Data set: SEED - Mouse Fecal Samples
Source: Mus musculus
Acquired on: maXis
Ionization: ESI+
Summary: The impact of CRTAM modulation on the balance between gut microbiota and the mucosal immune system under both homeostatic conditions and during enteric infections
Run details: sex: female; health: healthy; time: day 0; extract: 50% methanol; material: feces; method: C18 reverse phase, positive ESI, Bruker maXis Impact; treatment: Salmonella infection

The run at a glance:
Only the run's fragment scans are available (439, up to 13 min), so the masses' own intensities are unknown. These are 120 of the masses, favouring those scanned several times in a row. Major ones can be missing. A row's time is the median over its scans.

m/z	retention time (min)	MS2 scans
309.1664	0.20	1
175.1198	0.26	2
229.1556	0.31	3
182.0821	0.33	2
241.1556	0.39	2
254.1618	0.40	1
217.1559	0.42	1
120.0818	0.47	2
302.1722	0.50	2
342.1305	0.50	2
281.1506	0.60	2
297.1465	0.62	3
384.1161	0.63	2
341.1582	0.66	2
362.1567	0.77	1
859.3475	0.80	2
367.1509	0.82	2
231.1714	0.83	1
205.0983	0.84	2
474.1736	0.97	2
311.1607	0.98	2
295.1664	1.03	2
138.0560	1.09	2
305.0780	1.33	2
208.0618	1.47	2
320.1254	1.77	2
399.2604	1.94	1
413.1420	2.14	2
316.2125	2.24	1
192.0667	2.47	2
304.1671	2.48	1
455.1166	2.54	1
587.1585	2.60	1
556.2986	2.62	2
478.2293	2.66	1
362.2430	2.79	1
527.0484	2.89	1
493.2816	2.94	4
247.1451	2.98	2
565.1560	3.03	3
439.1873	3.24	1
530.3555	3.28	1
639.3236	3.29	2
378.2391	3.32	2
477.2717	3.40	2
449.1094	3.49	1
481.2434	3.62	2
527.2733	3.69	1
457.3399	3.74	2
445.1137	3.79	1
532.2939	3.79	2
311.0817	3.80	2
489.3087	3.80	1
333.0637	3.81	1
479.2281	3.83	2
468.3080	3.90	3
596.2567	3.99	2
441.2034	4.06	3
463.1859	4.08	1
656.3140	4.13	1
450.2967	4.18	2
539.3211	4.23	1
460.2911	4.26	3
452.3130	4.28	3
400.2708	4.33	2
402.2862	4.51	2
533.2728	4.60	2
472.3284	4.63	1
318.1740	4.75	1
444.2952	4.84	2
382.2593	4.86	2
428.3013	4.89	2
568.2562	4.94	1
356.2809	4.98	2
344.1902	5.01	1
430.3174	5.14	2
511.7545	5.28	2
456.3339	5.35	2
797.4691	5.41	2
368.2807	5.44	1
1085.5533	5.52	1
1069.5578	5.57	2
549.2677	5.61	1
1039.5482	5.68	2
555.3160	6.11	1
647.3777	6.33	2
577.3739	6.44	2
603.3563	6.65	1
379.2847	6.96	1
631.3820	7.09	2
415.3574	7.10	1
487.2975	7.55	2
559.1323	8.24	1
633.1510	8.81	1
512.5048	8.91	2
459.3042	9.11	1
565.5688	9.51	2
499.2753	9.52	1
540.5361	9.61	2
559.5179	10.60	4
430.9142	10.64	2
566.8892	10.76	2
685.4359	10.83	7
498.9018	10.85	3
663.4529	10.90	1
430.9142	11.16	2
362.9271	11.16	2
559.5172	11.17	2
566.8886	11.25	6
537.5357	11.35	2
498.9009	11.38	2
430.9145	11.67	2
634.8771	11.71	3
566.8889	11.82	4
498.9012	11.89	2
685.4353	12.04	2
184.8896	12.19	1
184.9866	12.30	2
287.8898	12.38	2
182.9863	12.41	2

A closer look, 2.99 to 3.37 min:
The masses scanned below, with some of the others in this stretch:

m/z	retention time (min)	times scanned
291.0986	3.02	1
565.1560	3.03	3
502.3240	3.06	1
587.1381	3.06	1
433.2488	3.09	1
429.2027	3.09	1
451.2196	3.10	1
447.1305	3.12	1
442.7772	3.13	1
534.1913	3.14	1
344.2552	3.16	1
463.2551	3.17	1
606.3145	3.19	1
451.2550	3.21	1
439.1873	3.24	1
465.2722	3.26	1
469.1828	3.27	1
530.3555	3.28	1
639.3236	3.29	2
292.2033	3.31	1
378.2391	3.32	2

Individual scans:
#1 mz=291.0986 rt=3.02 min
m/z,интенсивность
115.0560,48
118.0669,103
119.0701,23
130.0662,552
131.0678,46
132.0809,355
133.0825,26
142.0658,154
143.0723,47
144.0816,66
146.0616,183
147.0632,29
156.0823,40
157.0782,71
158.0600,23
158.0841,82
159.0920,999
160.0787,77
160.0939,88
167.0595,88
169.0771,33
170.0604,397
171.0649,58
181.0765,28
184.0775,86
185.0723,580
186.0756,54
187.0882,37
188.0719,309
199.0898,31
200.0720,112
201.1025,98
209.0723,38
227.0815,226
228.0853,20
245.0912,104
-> Tentatively Malonyltryptophan, O=C(O)CC(=O)NC(Cc1c[nH]c2ccccc12)C(=O)O (C14H14N2O5, [M+H]+). Estimated probability 0.66. Class: Carboxylic acids and derivatives.
Candidates for C14H14N2O5 [M+H]+, with the chance of each: Malonyltryptophan, O=C(O)CC(=O)NC(Cc1c[nH]c2ccccc12)C(=O)O, p=66% | something else, p=34%
Assigned peaks: 115.0560 = C9H7+ (C5H8N2O5 lost) | 118.0669 = C8H8N+ (C6H7NO5 lost) | 130.0662 = C9H8N+ (C5H7NO5 lost) | 132.0809 = C9H10N+ (C5H5NO5 lost) | 142.0658 = C10H8N+ (C4H7NO5 lost) | 143.0723 = C7H11O3+ (C7H4N2O2 lost) | 144.0816 = C10H10N+ (C4H5NO5 lost) | 146.0616 = C9H8NO+ (C5H7NO4 lost) | 157.0782 = C10H9N2+ (C4H6O5 lost) | 159.0920 = C10H11N2+ (C4H4O5 lost) | 170.0604 = C11H8NO+ (C3H7NO4 lost) | 184.0775 = C12H10NO+ (C2H5NO4 lost) | 185.0723 = C11H9N2O+ (C3H6O4 lost) | 188.0719 = C11H10NO2+ (C3H5NO3 lost) | 200.0720 = C12H10NO2+ (C2H5NO3 lost) | 201.1025 = C12H13N2O+ (C2H2O4 lost) | 227.0815 = C13H11N2O2+ (CH2O2 + H2O lost)

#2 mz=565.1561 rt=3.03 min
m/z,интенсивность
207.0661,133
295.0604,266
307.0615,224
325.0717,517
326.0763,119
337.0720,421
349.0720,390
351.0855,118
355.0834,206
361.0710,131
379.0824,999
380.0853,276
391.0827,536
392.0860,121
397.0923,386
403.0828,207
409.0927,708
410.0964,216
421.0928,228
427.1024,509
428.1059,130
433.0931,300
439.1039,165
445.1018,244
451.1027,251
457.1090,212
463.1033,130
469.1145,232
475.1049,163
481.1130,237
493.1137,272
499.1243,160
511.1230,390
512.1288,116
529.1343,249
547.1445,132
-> Composition C26H29O14+; not identified further. Estimated probability 1.00. Class: Flavonoids.
Assigned peaks: 207.0661 = C11H11O4+ | 295.0604 = C17H11O5+ | 307.0615 = C18H11O5+ | 325.0717 = C18H13O6+ | 337.0720 = C19H13O6+ | 355.0834 = C19H15O7+ | 397.0923 = C21H17O8+ (C5H12O6 lost) | 403.0828 = C23H15O7+ | 421.0928 = C23H17O8+ | 427.1024 = C22H19O9+ (C4H10O5 lost) | 433.0931 = C24H17O8+ | 439.1039 = C23H19O9+ | 445.1018 = C18H21O13+ (C8H8O lost) | 451.1027 = C24H19O9+ | 463.1033 = C25H19O9+ | 469.1145 = C24H21O10+ | 475.1049 = C26H19O9+ | 481.1130 = C25H21O10+ | 493.1137 = C26H21O10+ | 499.1243 = C25H23O11+ | 529.1343 = C26H25O12+ (2 H2O lost) | 547.1445 = C26H27O13+ (H2O lost)

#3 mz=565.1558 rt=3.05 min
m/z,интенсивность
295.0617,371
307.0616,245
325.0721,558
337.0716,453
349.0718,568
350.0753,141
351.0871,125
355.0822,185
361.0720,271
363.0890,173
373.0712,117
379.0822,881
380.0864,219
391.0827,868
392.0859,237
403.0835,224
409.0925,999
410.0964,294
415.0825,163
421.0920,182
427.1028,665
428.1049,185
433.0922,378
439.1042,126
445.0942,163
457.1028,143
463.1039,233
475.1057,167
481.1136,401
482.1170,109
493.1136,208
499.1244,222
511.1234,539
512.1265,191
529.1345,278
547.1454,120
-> Composition C26H29O14+; not identified further. Estimated probability 1.00. Class: Flavonoids.
Assigned peaks: 295.0617 = C17H11O5+ | 307.0616 = C18H11O5+ | 325.0721 = C18H13O6+ | 337.0716 = C19H13O6+ | 351.0871 = C20H15O6+ | 355.0822 = C19H15O7+ | 403.0835 = C23H15O7+ | 415.0825 = C24H15O7+ | 421.0920 = C23H17O8+ | 427.1028 = C22H19O9+ (C4H10O5 lost) | 433.0922 = C24H17O8+ | 439.1042 = C23H19O9+ | 445.0942 = C25H17O8+ | 457.1028 = C19H21O13+ (C7H8O lost) | 463.1039 = C25H19O9+ | 475.1057 = C26H19O9+ | 481.1136 = C25H21O10+ | 493.1136 = C26H21O10+ | 499.1244 = C25H23O11+ | 511.1234 = C26H23O11+ (3 H2O lost) | 529.1345 = C26H25O12+ (2 H2O lost) | 547.1454 = C26H27O13+ (H2O lost)

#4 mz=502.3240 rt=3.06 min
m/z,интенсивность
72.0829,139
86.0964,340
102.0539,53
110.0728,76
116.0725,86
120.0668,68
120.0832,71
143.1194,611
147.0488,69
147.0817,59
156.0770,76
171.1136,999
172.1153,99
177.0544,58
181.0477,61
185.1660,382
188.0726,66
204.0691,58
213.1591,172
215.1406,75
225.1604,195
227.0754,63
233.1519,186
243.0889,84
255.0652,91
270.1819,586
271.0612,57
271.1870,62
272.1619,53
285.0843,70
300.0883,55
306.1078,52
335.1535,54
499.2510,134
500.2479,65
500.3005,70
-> Likely formula C23H43N5O7 ([M+H]+, ion C23H44N5O7+). Estimated probability 0.70.
Assigned peaks: 86.0964 = C5H12N+ | 110.0728 = C5H8N3+ | 116.0725 = C5H10NO2+ | 120.0668 = C4H10NO3+ | 143.1194 = C7H15N2O+ | 147.0817 = C10H11O+ | 156.0770 = C6H10N3O2+ | 171.1136 = C8H15N2O2+ | 181.0477 = C4H9N2O6+ | 185.1660 = C10H21N2O+ | 188.0726 = C11H10NO2+ | 215.1406 = C10H19N2O3+ | 225.1604 = C12H21N2O2+ | 233.1519 = C10H21N2O4+ | 270.1819 = C13H24N3O3+ | 271.0612 = C15H11O5+ | 272.1619 = C12H22N3O4+ | 306.1078 = C9H16N5O7+ (C14H28 lost)

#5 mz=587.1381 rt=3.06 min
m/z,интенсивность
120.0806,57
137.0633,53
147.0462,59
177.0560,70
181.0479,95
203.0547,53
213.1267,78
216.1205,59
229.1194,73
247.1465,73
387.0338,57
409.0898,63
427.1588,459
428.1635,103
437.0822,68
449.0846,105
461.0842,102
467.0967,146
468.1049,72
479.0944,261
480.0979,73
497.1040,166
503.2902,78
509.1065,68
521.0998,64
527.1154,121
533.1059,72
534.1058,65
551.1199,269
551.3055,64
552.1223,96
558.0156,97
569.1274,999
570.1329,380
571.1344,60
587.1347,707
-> Precursor loses H2O to 569.1274, 2 H2O to 551.1199.

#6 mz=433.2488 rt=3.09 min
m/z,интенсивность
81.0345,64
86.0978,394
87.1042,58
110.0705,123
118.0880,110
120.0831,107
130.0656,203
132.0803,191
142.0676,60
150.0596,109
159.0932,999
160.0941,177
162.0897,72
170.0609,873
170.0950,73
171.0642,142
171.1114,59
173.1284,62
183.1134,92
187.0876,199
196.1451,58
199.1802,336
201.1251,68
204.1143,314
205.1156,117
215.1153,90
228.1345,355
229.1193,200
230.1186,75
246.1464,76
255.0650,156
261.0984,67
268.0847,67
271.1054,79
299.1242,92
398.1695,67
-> By mass alone: 130.0656 C9H8N+, 118.0880 C5H12NO2+, 86.0978 C5H12N+, 81.0345 C5H5O+. Commonly read as 130.0656 (indole methylene), 86.0978 (leucine or isoleucine immonium), though other structures fit.

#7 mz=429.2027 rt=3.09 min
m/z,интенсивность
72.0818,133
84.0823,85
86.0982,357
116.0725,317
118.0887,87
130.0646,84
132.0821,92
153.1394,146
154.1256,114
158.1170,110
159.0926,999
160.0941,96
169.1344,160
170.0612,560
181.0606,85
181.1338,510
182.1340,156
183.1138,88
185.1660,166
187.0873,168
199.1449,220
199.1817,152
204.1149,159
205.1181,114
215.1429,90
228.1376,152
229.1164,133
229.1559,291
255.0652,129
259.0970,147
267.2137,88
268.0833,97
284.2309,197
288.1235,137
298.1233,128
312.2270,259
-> Ion formula probably C23H29N2O6+. A better scan would help confirm this. Estimated probability 0.76.
Assigned peaks: 72.0818 = C4H10N+ | 84.0823 = C5H10N+ | 86.0982 = C5H12N+ | 116.0725 = C5H10NO2+ | 132.0821 = C9H10N+ | 153.1394 = C9H17N2+ | 159.0926 = C10H11N2+ | 169.1344 = C9H17N2O+ | 170.0612 = C11H8NO+ | 181.1338 = C10H17N2O+ | 183.1138 = C9H15N2O2+ | 185.1660 = C10H21N2O+ | 187.0873 = C11H11N2O+ | 199.1449 = C10H19N2O2+ | 199.1817 = C11H23N2O+ | 204.1149 = C13H16O2+• | 215.1429 = C15H19O+ | 229.1559 = C11H21N2O3+ | 255.0652 = C15H11O4+ (C8H18N2O2 lost) | 259.0970 = C15H15O4+ (C8H14N2O2 lost) | 267.2137 = C20H27+ (C3H2N2O6 lost) | 268.0833 = C12H14NO6+ (C11H15N lost) | 288.1235 = C16H18NO4+ (C7H11NO2 lost) | 298.1233 = C21H16NO+

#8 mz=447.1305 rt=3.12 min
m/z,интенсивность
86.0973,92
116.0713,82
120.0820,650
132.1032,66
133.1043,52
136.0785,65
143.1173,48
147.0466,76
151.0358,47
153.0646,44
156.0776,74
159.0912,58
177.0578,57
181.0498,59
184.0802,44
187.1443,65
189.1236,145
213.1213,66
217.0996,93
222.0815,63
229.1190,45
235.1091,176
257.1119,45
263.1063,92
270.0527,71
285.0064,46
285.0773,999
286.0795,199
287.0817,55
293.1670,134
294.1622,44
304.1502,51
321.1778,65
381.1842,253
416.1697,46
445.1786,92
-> Precursor loses C6H10O5 to 285.0773. By mass alone: 120.0820 C8H10N+, 116.0713 C5H10NO2+, 86.0973 C5H12N+. Commonly read as 120.0820 (phenylalanine immonium), though other structures fit.

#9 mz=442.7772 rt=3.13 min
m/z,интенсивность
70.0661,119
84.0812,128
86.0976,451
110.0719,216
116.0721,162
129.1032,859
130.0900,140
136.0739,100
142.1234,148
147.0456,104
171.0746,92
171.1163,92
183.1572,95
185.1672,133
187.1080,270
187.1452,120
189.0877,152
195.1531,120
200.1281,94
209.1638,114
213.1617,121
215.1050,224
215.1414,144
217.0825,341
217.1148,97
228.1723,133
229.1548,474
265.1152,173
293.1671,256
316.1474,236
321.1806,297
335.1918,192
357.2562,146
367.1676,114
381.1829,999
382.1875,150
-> By mass alone: 116.0721 C5H10NO2+, 86.0976 C5H12N+, 84.0812 C5H10N+, 70.0661 C4H8N+.

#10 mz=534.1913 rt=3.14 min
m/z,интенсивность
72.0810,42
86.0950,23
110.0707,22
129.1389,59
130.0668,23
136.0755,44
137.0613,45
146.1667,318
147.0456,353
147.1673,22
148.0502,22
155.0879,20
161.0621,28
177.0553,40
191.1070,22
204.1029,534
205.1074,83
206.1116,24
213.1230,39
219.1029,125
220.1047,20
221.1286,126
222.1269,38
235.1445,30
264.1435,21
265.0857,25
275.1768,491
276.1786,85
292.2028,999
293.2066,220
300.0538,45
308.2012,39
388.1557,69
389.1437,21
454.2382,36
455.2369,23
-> Likely formula C25H31N3O8S ([M+H]+, ion C25H32N3O8S+). Estimated probability 0.88. Class: Organic sulfuric acids and derivatives.
Candidates for C25H31N3O8S [M+H]+, with the chance of each: O=C(C=Cc1ccc(O)cc1)NCCCCNCCCNC(=O)C=Cc1ccc(O)c(OS(=O)(=O)O)c1 (in silico), p=12% | O=C(C=Cc1ccc(O)cc1)NCCCCNCCCNC(=O)C=Cc1ccc(OS(=O)(=O)O)c(O)c1 (in silico), p=5% | something else, p=83%
Assigned peaks: 72.0810 = C4H10N+ | 129.1389 = C7H17N2+ | 136.0755 = C8H10NO+ | 137.0613 = C8H9O2+ | 146.1667 = C7H20N3+ | 147.0456 = C9H7O2+ | 204.1029 = C12H14NO2+ | 219.1029 = C13H15O3+ | 221.1286 = C12H17N2O2+ | 275.1768 = C16H23N2O2+ | 292.2028 = C16H26N3O2+

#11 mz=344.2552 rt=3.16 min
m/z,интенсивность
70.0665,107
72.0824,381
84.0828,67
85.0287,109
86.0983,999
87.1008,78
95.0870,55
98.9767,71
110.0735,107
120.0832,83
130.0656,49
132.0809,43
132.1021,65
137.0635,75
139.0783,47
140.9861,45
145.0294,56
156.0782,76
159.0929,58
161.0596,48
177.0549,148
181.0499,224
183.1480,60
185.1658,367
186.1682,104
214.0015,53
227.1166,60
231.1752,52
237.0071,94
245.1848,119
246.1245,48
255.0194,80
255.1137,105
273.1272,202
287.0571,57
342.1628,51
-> Ion formula probably C17H34N3O4+. A better scan would help confirm this.

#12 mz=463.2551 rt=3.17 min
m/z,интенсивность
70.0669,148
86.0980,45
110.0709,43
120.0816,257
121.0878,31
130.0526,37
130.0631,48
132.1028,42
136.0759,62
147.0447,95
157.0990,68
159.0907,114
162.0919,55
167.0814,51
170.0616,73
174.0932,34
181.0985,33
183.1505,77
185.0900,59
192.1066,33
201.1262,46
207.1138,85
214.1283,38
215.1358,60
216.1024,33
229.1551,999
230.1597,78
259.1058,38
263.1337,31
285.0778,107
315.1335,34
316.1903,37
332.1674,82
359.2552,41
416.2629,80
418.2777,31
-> Likely formula C23H34N4O6 ([M+H]+, ion C23H35N4O6+). Estimated probability 0.88. Class: Polypeptides.
Candidates for C23H34N4O6 [M+H]+, with the chance of each: CCC(C)C(NC(=O)C1CCCN1C(=O)C(CO)NC(=O)C(N)Cc1ccccc1)C(=O)O (in silico), p=11% | CC(C)CC(NC(=O)C1CCCN1C(=O)C(CO)NC(=O)C(N)Cc1ccccc1)C(=O)O (in silico), p=5% | something else, p=84%
Assigned peaks: 86.0980 = C5H12N+ | 110.0709 = C5H8N3+ | 120.0816 = C8H10N+ | 132.1028 = C6H14NO2+ | 136.0759 = C8H10NO+ | 147.0447 = C9H7O2+ | 157.0990 = C7H13N2O2+ | 162.0919 = C10H12NO+ | 167.0814 = C8H11N2O2+ | 170.0616 = C11H8NO+ | 183.1505 = C10H19N2O+ | 201.1262 = C9H17N2O3+ | 207.1138 = C11H15N2O2+ | 229.1551 = C11H21N2O3+ | 332.1674 = C22H22NO2+

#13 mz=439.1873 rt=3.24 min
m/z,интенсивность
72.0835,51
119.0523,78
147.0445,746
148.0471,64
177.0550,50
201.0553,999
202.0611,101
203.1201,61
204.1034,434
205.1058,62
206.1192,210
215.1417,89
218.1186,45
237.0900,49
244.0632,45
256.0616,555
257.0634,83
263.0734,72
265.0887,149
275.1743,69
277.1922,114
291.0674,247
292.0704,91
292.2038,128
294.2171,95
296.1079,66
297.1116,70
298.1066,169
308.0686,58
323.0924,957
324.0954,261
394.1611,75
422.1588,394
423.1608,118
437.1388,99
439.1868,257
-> Likely formula C24H26N2O6 ([M+H]+, ion C24H27N2O6+). Estimated probability 0.74.
Assigned peaks: 147.0445 = C9H7O2+ | 177.0550 = C10H9O3+ | 201.0553 = C12H9O3+ | 203.1201 = C12H15N2O+ | 204.1034 = C12H14NO2+ | 206.1192 = C12H16NO2+ | 215.1417 = C10H19N2O3+ | 218.1186 = C13H16NO2+ | 237.0900 = C11H13N2O4+ | 244.0632 = C13H10NO4+ (C11H17NO2 lost) | 256.0616 = C14H10NO4+ (C10H17NO2 lost) | 263.0734 = C17H11O3+ (C7H16N2O3 lost) | 265.0887 = C17H13O3+ (C7H14N2O3 lost) | 291.0674 = C18H11O4+ (C6H16N2O2 lost) | 296.1079 = C21H14NO+ | 297.1116 = C13H17N2O6+ (C11H10 lost) | 323.0924 = C19H15O5+ (C5H12N2O lost) | 439.1868 = precursor

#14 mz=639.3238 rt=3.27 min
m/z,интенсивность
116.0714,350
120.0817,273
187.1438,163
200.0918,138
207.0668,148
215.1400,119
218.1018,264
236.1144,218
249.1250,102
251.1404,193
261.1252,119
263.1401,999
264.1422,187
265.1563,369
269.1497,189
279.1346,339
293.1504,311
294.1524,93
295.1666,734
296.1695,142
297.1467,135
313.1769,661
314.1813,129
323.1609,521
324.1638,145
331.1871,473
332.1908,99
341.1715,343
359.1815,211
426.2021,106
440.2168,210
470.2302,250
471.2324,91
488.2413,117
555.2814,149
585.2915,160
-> Ion formula probably C30H47N4O11+. Estimated probability 0.64.
Candidates for C30H46N4O11 [M+H]+, with the chance of each: CC(C)CC(NC(=O)C(NCC(=O)C(O)C(O)C(O)CO)C(C)O)C(=O)NC(Cc1ccccc1)C(=O)N1CCCC1C(=O)O (in silico), p=14% | something else, p=86%
Assigned peaks: 116.0714 = C5H10NO2+ | 120.0817 = C8H10N+ | 215.1400 = C10H19N2O3+ | 236.1144 = C9H18NO6+ | 249.1250 = C13H17N2O3+ | 251.1404 = C13H19N2O3+ | 261.1252 = C14H17N2O3+ | 263.1401 = C14H19N2O3+ | 265.1563 = C14H21N2O3+ | 269.1497 = C13H21N2O4+ | 279.1346 = C14H19N2O4+ | 293.1504 = C15H21N2O4+ | 295.1666 = C15H23N2O4+ | 297.1467 = C14H21N2O5+ | 313.1769 = C15H25N2O5+ | 323.1609 = C16H23N2O5+ | 331.1871 = C15H27N2O6+ | 440.2168 = C18H34NO11+ (C12H13N3 lost) | 488.2413 = C25H34N3O7+ (C5H13NO4 lost)

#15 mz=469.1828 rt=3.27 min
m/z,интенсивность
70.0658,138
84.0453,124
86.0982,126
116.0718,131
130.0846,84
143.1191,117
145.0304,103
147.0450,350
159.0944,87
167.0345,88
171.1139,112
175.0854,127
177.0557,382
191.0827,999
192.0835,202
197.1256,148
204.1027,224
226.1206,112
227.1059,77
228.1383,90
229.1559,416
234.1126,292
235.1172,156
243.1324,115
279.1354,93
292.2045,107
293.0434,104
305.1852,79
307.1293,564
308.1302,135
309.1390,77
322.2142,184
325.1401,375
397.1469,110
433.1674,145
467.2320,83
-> Precursor loses C6H10O5 to 307.1293. By mass alone: 116.0718 C5H10NO2+, 86.0982 C5H12N+, 84.0453 C4H6NO+, 70.0658 C4H8N+.

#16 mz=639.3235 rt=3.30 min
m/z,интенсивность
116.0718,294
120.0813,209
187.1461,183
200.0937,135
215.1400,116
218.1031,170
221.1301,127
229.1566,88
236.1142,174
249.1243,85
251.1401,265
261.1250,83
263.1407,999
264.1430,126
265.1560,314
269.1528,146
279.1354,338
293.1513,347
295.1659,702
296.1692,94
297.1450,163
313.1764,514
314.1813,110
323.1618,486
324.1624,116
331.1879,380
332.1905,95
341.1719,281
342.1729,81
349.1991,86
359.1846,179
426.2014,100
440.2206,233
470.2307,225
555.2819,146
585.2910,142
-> Ion formula probably C30H47N4O11+. Estimated probability 0.64.
Candidates for C30H46N4O11 [M+H]+, with the chance of each: CC(C)CC(NC(=O)C(NCC(=O)C(O)C(O)C(O)CO)C(C)O)C(=O)NC(Cc1ccccc1)C(=O)N1CCCC1C(=O)O (in silico), p=14% | something else, p=86%
Assigned peaks: 116.0718 = C5H10NO2+ | 120.0813 = C8H10N+ | 187.1461 = C9H19N2O2+ | 200.0937 = C9H14NO4+ | 215.1400 = C10H19N2O3+ | 218.1031 = C9H16NO5+ | 221.1301 = C12H17N2O2+ | 229.1566 = C11H21N2O3+ | 236.1142 = C9H18NO6+ | 249.1243 = C13H17N2O3+ | 251.1401 = C13H19N2O3+ | 261.1250 = C14H17N2O3+ | 263.1407 = C14H19N2O3+ | 265.1560 = C14H21N2O3+ | 269.1528 = C13H21N2O4+ | 279.1354 = C14H19N2O4+ | 293.1513 = C15H21N2O4+ | 295.1659 = C15H23N2O4+ | 297.1450 = C14H21N2O5+ | 313.1764 = C15H25N2O5+ | 323.1618 = C16H23N2O5+ | 331.1879 = C15H27N2O6+ | 341.1719 = C16H25N2O6+ | 359.1846 = C16H27N2O7+ | 426.2014 = C17H32NO11+ | 585.2910 = C27H43N3O11+•

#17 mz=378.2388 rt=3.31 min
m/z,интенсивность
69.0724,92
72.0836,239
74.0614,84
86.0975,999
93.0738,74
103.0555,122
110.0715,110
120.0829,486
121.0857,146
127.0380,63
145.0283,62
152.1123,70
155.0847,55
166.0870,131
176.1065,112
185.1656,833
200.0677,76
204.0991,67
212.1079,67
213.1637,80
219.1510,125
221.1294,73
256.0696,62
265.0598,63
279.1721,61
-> Likely formula C20H31N3O4 ([M+H]+, ion C20H32N3O4+). Estimated probability 0.96. Class: Polypeptides.
Candidates for C20H31N3O4 [M+H]+, with the chance of each: Val-Leu-Phe, CC(C)CC(NC(=O)C(N)C(C)C)C(=O)NC(Cc1ccccc1)C(=O)O, p=19% | Val-Ile-Phe, CCC(C)C(NC(=O)C(N)C(C)C)C(=O)NC(Cc1ccccc1)C(=O)O, p=8% | something else, p=73%
Assigned peaks: 74.0614 = C3H8NO+ | 86.0975 = C5H12N+ | 103.0555 = C8H7+ | 110.0715 = C5H8N3+ | 166.0870 = C9H12NO2+ | 185.1656 = C10H21N2O+ (C10H11NO3 lost) | 200.0677 = C7H10N3O4+ (C13H22 lost) | 204.0991 = C7H14N3O4+ (C13H18 lost) | 213.1637 = C16H21+ (C4H11N3O4 lost) | 219.1510 = C13H19N2O+ (C7H13NO3 lost) | 221.1294 = C12H17N2O2+ (C8H15NO2 lost) | 279.1721 = C15H23N2O3+ (C5H9NO lost)

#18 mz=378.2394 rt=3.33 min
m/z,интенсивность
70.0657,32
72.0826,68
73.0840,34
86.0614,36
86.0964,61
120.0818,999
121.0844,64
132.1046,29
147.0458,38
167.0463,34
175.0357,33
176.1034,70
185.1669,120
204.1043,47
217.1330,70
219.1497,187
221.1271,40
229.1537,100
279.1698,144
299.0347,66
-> Likely formula C20H31N3O4 ([M+H]+, ion C20H32N3O4+). Estimated probability 0.97.
Candidates for C20H31N3O4 [M+H]+, with the chance of each: Phe-Val-Ile, CCC(C)C(NC(=O)C(NC(=O)C(N)Cc1ccccc1)C(C)C)C(=O)O, p=5% | Phe-Leu-Val, CC(C)CC(NC(=O)C(N)Cc1ccccc1)C(=O)NC(C(=O)O)C(C)C, p=5% | Phe-Ile-Val, CCC(C)C(NC(=O)C(N)Cc1ccccc1)C(=O)NC(C(=O)O)C(C)C, p=4% | something else, p=86%
Assigned peaks: 86.0964 = C5H12N+ | 120.0818 = C8H10N+ | 176.1034 = C6H14N3O3+ | 185.1669 = C10H21N2O+ (C10H11NO3 lost) | 204.1043 = C12H14NO2+ (C8H18N2O2 lost) | 219.1497 = C13H19N2O+ (C7H13NO3 lost)

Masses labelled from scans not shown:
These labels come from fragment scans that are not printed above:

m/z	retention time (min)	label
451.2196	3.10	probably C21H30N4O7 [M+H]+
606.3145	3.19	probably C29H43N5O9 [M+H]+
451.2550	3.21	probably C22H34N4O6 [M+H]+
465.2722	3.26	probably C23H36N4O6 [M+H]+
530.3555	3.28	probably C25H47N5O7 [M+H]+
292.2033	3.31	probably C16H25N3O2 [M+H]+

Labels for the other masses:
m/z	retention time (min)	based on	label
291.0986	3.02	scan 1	tentatively Malonyltryptophan, C14H14N2O5 [M+H]+
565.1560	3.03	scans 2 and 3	C26H29O14+
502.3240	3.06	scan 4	probably C23H43N5O7 [M+H]+
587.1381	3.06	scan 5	unknown
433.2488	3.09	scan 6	unknown
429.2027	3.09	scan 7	tentatively C23H29N2O6+
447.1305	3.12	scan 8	unknown
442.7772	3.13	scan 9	unknown
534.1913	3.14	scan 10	probably C25H31N3O8S [M+H]+
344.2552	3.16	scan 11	tentatively C17H34N3O4+
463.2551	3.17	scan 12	probably C23H34N4O6 [M+H]+
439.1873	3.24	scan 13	probably C24H26N2O6 [M+H]+
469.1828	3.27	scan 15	unknown
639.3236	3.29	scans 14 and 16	tentatively C30H47N4O11+
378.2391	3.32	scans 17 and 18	probably C20H31N3O4 [M+H]+